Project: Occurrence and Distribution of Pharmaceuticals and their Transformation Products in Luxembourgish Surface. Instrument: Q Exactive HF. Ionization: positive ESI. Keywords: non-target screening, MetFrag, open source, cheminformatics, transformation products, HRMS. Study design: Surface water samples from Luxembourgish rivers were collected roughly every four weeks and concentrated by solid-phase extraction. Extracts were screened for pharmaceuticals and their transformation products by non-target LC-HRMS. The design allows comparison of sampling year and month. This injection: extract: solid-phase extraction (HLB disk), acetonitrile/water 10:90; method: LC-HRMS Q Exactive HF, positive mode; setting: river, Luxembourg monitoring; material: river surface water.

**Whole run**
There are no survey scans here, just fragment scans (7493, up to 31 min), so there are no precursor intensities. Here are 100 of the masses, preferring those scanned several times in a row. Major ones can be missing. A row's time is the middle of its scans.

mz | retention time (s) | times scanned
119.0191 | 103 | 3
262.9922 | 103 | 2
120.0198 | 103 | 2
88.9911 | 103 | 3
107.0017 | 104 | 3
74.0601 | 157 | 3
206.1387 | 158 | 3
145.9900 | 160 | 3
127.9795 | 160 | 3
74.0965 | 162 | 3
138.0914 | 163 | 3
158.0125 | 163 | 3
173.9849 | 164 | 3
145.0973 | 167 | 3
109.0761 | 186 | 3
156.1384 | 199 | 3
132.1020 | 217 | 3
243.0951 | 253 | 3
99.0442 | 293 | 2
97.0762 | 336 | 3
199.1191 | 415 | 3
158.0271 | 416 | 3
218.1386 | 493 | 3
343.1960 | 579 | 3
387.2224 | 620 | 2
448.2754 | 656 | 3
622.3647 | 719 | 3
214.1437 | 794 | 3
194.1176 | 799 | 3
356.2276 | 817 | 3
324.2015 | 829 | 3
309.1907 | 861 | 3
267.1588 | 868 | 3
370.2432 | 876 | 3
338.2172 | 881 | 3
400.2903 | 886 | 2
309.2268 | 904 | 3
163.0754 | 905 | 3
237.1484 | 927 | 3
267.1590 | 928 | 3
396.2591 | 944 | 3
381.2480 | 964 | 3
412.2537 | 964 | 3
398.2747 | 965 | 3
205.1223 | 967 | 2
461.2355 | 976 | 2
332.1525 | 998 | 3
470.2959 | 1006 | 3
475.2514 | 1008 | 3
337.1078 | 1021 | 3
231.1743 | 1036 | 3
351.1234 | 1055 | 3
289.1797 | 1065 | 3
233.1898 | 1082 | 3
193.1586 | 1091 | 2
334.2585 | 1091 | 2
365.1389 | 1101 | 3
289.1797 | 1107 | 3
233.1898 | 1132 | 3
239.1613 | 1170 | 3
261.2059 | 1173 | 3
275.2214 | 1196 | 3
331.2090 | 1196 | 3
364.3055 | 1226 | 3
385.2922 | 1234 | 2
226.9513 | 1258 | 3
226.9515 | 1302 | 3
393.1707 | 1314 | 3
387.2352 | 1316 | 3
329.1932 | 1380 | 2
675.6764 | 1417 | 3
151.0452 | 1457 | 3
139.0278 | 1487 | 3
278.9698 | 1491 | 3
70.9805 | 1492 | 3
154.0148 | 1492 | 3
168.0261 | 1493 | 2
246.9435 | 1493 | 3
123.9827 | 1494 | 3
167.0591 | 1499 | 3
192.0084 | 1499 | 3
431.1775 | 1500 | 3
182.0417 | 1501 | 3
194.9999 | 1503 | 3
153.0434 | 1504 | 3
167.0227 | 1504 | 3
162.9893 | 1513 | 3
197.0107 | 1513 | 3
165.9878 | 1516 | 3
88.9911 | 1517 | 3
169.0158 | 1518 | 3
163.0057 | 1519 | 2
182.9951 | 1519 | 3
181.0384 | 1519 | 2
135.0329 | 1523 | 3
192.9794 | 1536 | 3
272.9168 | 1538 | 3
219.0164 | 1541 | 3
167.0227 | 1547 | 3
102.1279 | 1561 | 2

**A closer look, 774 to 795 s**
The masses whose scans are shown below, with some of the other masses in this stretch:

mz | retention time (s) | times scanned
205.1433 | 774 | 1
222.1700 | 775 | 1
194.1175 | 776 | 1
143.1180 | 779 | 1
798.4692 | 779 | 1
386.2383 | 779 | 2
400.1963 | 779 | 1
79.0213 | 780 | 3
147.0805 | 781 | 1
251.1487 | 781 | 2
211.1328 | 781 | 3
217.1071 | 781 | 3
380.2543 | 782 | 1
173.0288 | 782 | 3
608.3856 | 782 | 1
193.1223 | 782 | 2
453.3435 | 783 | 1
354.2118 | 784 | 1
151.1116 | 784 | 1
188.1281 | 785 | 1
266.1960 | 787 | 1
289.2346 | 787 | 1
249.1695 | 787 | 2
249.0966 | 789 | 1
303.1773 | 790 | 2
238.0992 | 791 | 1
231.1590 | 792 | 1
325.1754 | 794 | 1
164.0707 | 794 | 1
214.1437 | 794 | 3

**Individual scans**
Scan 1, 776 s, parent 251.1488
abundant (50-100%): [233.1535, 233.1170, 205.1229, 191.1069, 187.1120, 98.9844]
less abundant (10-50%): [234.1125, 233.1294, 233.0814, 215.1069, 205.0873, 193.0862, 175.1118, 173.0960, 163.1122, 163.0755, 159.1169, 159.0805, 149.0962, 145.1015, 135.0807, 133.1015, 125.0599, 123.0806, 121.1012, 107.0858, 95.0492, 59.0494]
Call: Fragments with one fitting formula: 163.1122 C11H15O+, 59.0494 C3H7O+.

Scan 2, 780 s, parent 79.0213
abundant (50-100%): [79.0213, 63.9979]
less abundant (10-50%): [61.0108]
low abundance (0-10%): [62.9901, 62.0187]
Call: Dimethyl sulfoxide, C[S+](C)[O-]; C2H6OS, [M+H]+. No standard was run.
Structure candidates for C2H6OS [M+H]+, most likely first:
  Dimethyl sulfoxide, C[S+](C)[O-] 90%
  something else 10%
Peak formulas, by exact mass:
  61.0108 C2H5S+ (H2O lost)
  79.0213 C2H7OS+ (precursor)

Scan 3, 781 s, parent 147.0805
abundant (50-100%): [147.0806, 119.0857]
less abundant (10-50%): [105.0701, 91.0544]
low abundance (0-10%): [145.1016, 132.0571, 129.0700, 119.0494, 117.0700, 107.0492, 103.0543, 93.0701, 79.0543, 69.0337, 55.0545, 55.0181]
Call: Composition C10H11O+; not identified further. Likely class: Benzene and substituted derivatives.
Peak formulas, by exact mass:
  79.0543 C6H7+ (C4H4O lost)
  91.0544 C7H7+ (C3H4O lost)
  103.0543 C8H7+ (C2H4O lost)
  105.0701 C8H9+ (C2H2O lost)
  117.0700 C9H9+ (CH2O lost)
  119.0494 C8H7O+ (C2H4 lost)
  119.0857 C9H11+ (CO lost)
  129.0700 C10H9+ (H2O lost)
  147.0806 C10H11O+ (precursor)

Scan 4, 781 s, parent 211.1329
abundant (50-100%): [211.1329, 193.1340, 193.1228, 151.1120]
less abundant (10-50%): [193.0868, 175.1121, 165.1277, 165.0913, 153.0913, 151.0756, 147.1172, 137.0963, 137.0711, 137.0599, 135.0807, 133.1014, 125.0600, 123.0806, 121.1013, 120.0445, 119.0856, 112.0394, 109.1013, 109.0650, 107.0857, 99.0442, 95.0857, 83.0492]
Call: C12H19O3+; most likely C12H18O3 as [M+H]+. No structure assigned.
Structure candidates for C12H18O3 [M+H]+, most likely first:
  Jasmonic acid, CCC=CCC1C(=O)CCC1CC(=O)O 16%
  [(2E,5Z,7E)-9-hydroxy-7-methylnona-2,5,7-trienyl] acetate, CC(=O)OCC=CCC=CC(C)=CCO 4%
  something else 80%
Peak formulas, by exact mass:
  83.0492 C5H7O+
  95.0857 C7H11+
  99.0442 C5H7O2+
  107.0857 C8H11+
  109.0650 C7H9O+
  109.1013 C8H13+
  119.0856 C9H11+ (C3H8O3 lost)
  121.1013 C9H13+ (C3H6O3 lost)
  123.0806 C8H11O+ (C4H8O2 lost)
  125.0600 C7H9O2+ (C5H10O lost)
  133.1014 C10H13+ (C2H6O3 lost)
  135.0807 C9H11O+ (C3H8O2 lost)
  137.0599 C8H9O2+ (C4H10O lost)
  137.0963 C9H13O+ (C3H6O2 lost)
  147.1172 C11H15+ (CH2O2 + H2O lost)
  151.0756 C9H11O2+ (C3H8O lost)
  151.1120 C10H15O+ (C2H4O2 lost)
  153.0913 C9H13O2+ (C3H6O lost)
  165.0913 C10H13O2+ (C2H6O lost)
  165.1277 C11H17O+ (CH2O2 lost)
  175.1121 C12H15O+ (2 H2O lost)
  193.1228 C12H17O2+ (H2O lost)
  211.1329 C12H19O3+ (precursor)

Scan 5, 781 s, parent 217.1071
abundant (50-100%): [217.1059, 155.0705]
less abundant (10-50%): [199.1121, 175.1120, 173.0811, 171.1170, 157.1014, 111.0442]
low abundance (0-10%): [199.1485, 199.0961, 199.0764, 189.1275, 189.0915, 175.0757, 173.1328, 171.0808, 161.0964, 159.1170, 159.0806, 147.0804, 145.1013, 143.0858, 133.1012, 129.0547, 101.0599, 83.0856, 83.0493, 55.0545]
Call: Tentative formulas, best first: C10H17O5+, score 0.68. If right, neutral C10H16O5, [M+H]+. Assuming C10H17O5+: assigned product ions: 199.0961 C10H15O4+, 173.0811 C8H13O4+, 155.0705 C8H11O3+, 129.0547 C6H9O3+, 111.0442 C6H7O2+, 101.0599 C5H9O2+, 83.0856 C6H11+, 83.0493 C5H7O+, 55.0545 C4H7+. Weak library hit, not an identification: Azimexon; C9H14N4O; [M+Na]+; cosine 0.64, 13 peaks.

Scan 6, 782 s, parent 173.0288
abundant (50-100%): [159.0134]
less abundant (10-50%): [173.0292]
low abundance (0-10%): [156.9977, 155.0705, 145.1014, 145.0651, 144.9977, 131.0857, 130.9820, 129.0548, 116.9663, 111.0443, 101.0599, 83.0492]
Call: Fragments with one fitting formula: 111.0443 C6H7O2+.

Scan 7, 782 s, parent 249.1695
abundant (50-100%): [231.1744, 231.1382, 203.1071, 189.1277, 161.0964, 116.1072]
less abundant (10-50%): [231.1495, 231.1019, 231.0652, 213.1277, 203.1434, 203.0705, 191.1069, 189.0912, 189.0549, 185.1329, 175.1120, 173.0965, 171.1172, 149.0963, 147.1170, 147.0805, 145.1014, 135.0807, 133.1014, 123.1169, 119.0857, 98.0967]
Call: Fragments with one fitting formula: 116.1072 C6H14NO+, 98.0967 C6H12N+.

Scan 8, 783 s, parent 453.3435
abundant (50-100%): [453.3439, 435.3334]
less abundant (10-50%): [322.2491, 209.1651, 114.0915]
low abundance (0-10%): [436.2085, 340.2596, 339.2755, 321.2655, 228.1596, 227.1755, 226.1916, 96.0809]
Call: Tentatively O=C1CCCCCNC(=O)CCCCCNC(=O)CCCCCNC(=O)CCCCCN1 (C24H44N4O4, [M+H]+).
Structure candidates for C24H44N4O4 [M+H]+, most likely first:
  O=C1CCCCCNC(=O)CCCCCNC(=O)CCCCCNC(=O)CCCCCN1 64%
  something else 36%
Peak formulas, by exact mass:
  96.0809 C6H10N+
  114.0915 C6H12NO+
  209.1651 C12H21N2O+
  226.1916 C12H24N3O+
  227.1755 C12H23N2O2+
  228.1596 C12H22NO3+
  322.2491 C18H32N3O2+
  340.2596 C18H34N3O3+
  435.3334 C24H43N4O3+ (H2O lost)
  453.3439 C24H45N4O4+ (precursor)

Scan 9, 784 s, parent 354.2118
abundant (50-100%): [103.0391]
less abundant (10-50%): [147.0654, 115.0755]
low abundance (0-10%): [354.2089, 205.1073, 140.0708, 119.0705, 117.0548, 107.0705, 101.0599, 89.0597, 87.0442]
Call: C15H32NO8+; most likely C15H28O8 as [M+NH4]+. No structure assigned.
Peak formulas, by exact mass:
  87.0442 C4H7O2+
  103.0391 C4H7O3+
  115.0755 C6H11O2+
  119.0705 C5H11O3+
  147.0654 C6H11O4+
  354.2089 C15H32NO8+ (precursor)

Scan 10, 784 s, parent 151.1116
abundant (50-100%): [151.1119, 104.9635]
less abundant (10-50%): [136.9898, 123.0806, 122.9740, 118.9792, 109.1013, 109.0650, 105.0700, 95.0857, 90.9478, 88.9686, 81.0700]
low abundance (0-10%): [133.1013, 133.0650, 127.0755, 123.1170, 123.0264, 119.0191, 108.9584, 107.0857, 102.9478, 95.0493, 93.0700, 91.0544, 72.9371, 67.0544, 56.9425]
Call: Tentative composition C10H15O+.

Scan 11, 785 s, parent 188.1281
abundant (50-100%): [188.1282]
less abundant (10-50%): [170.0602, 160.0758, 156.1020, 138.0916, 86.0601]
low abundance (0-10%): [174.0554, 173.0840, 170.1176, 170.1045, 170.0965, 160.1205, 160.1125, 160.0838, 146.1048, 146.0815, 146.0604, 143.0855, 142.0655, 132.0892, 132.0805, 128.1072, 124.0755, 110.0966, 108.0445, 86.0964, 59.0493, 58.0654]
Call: C9H18NO3+; most likely C9H17NO3 as [M+H]+. No structure assigned.

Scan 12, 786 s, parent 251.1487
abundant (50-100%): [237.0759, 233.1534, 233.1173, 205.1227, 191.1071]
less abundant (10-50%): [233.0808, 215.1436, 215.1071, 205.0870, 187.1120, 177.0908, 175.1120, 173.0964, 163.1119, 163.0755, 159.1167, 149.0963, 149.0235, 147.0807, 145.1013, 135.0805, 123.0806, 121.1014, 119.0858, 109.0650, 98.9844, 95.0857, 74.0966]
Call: Tentative composition C11H23O6+. This spectrum alone may not be enough to confirm it.

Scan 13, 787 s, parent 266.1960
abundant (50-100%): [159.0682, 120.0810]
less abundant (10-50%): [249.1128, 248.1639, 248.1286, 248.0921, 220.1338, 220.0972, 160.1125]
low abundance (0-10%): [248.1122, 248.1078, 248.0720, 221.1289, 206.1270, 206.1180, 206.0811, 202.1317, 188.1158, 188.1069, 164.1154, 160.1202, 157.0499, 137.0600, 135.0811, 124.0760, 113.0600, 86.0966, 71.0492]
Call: No confident match or formula.

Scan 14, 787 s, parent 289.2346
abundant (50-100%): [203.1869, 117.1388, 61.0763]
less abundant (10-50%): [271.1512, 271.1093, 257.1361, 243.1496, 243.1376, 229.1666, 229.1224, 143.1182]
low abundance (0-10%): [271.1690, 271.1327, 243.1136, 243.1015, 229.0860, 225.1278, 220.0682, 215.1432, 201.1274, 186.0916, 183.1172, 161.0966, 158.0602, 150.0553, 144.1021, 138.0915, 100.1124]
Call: Fragments with one fitting formula: 117.1388 C6H17N2+, 100.1124 C6H14N+, 61.0763 C2H9N2+.

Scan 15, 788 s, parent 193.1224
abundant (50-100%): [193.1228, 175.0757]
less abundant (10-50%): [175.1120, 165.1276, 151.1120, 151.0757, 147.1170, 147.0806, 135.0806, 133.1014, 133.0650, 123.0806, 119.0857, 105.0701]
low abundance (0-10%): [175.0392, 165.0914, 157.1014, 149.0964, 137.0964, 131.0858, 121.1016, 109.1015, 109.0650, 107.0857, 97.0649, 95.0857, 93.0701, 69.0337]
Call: Composition C12H17O2+; not identified further.
Peak formulas, by exact mass:
  69.0337 C4H5O+
  93.0701 C7H9+
  95.0857 C7H11+ (C5H6O2 lost)
  97.0649 C6H9O+ (C6H8O lost)
  105.0701 C8H9+ (C4H8O2 lost)
  107.0857 C8H11+ (C4H6O2 lost)
  109.0650 C7H9O+ (C5H8O lost)
  109.1015 C8H13+ (C4H4O2 lost)
  119.0857 C9H11+ (C3H6O2 lost)
  121.1016 C9H13+ (C3H4O2 lost)
  123.0806 C8H11O+ (C4H6O lost)
  131.0858 C10H11+ (C2H6O2 lost)
  133.0650 C9H9O+ (C3H8O lost)
  133.1014 C10H13+ (C2H4O2 lost)
  135.0806 C9H11O+ (C3H6O lost)
  137.0964 C9H13O+ (C3H4O lost)
  147.0806 C10H11O+ (C2H6O lost)
  147.1170 C11H15+ (CH2O2 lost)
  149.0964 C10H13O+ (C2H4O lost)
  151.0757 C9H11O2+ (C3H6 lost)
  151.1120 C10H15O+ (C2H2O lost)
  157.1014 C12H13+ (2 H2O lost)
  165.0914 C10H13O2+ (C2H4 lost)
  165.1276 C11H17O+ (CO lost)
  175.1120 C12H15O+ (H2O lost)
  193.1228 C12H17O2+ (precursor)

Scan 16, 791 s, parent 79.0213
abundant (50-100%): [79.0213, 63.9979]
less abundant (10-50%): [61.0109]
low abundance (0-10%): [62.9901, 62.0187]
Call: Dimethyl sulfoxide, C[S+](C)[O-]; C2H6OS, [M+H]+. No standard was run.
Structure candidates for C2H6OS [M+H]+, most likely first:
  Dimethyl sulfoxide, C[S+](C)[O-] 90%
  something else 10%
Peak formulas, by exact mass:
  61.0109 C2H5S+ (H2O lost)
  79.0213 C2H7OS+ (precursor)

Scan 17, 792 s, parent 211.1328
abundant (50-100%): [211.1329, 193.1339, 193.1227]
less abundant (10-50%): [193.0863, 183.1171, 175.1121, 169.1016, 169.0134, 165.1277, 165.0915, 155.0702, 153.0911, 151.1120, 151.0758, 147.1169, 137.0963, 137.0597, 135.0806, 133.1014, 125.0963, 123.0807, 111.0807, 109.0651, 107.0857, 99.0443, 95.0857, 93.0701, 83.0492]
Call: Precursor loses H2O to 193.1227, 2 H2O to 175.1121, CH2O2 to 165.1277, C2H4O2 to 151.1120. Fragments with one fitting formula: 165.1277 C11H17O+, 151.1120 C10H15O+, 147.1169 C11H15+, 137.0963 C9H13O+, 135.0806 C9H11O+, 133.1014 C10H13+, 125.0963 C8H13O+, 123.0807 C8H11O+, 111.0807 C7H11O+, 109.0651 C7H9O+, 107.0857 C8H11+, 99.0443 C5H7O2+, 95.0857 C7H11+, 93.0701 C7H9+, 83.0492 C5H7O+.

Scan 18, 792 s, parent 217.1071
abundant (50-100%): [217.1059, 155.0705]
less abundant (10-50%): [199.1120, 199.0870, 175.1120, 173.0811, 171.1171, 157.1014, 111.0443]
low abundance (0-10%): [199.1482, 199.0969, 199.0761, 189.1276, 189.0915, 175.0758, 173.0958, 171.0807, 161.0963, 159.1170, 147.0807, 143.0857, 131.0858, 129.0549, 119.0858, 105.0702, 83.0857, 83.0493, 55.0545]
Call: Fragments with one fitting formula: 155.0705 C8H11O3+, 129.0549 C6H9O3+, 111.0443 C6H7O2+, 83.0857 C6H11+, 83.0493 C5H7O+, 55.0545 C4H7+. Tentative formulas, best first: C10H17O5+, score 0.44. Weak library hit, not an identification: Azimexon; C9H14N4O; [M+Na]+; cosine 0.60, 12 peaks.

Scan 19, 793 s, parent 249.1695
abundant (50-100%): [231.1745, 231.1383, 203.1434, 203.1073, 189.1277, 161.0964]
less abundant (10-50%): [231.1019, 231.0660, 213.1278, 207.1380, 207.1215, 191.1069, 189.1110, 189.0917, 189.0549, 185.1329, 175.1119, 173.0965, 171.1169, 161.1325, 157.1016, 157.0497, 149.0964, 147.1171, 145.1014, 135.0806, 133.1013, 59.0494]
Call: Tentative composition C12H25O5+. This spectrum alone may not be enough to confirm it.

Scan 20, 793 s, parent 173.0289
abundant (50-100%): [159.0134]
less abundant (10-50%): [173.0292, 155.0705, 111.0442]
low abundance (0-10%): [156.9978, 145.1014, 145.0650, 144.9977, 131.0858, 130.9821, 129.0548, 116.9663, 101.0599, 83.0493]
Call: Fragments with one fitting formula: 111.0442 C6H7O2+.

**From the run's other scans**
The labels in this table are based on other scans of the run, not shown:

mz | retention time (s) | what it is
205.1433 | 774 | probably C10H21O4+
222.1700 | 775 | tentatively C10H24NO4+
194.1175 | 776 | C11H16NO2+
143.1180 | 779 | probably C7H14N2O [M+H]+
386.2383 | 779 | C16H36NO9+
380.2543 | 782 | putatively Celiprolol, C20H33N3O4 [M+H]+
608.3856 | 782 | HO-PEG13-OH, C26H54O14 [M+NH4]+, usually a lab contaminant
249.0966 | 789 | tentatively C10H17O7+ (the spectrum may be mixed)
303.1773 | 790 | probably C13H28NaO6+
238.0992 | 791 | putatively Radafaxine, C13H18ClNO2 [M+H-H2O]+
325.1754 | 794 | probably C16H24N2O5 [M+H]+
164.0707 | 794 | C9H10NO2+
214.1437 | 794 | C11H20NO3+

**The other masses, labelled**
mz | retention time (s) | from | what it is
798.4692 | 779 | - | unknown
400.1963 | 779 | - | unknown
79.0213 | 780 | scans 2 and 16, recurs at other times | Dimethyl sulfoxide, C2H6OS [M+H]+, usually a lab contaminant (perhaps background, or a peak's tail)
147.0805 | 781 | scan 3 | C10H11O+
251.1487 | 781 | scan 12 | tentatively C11H23O6+
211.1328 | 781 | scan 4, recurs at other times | probably C12H18O3 [M+H]+ (perhaps background, or a peak's tail)
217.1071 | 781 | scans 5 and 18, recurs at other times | unknown (perhaps background, or a peak's tail)
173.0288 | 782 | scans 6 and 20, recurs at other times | unknown (perhaps background, or a peak's tail)
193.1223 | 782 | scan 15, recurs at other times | C12H17O2+ (perhaps background, or a peak's tail)
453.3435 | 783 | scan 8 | tentatively O=C1CCCCCNC(=O)CCCCCNC(=O)CCCCCNC(=O)CCCCCN1, C24H44N4O4 [M+H]+, usually a lab contaminant
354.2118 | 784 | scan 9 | probably C15H28O8 [M+NH4]+
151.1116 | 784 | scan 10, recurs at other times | tentatively C10H15O+ (perhaps background, or a peak's tail)
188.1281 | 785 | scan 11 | probably C9H17NO3 [M+H]+
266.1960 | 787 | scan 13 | unknown
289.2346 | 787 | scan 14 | unknown
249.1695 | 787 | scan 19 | tentatively C12H25O5+
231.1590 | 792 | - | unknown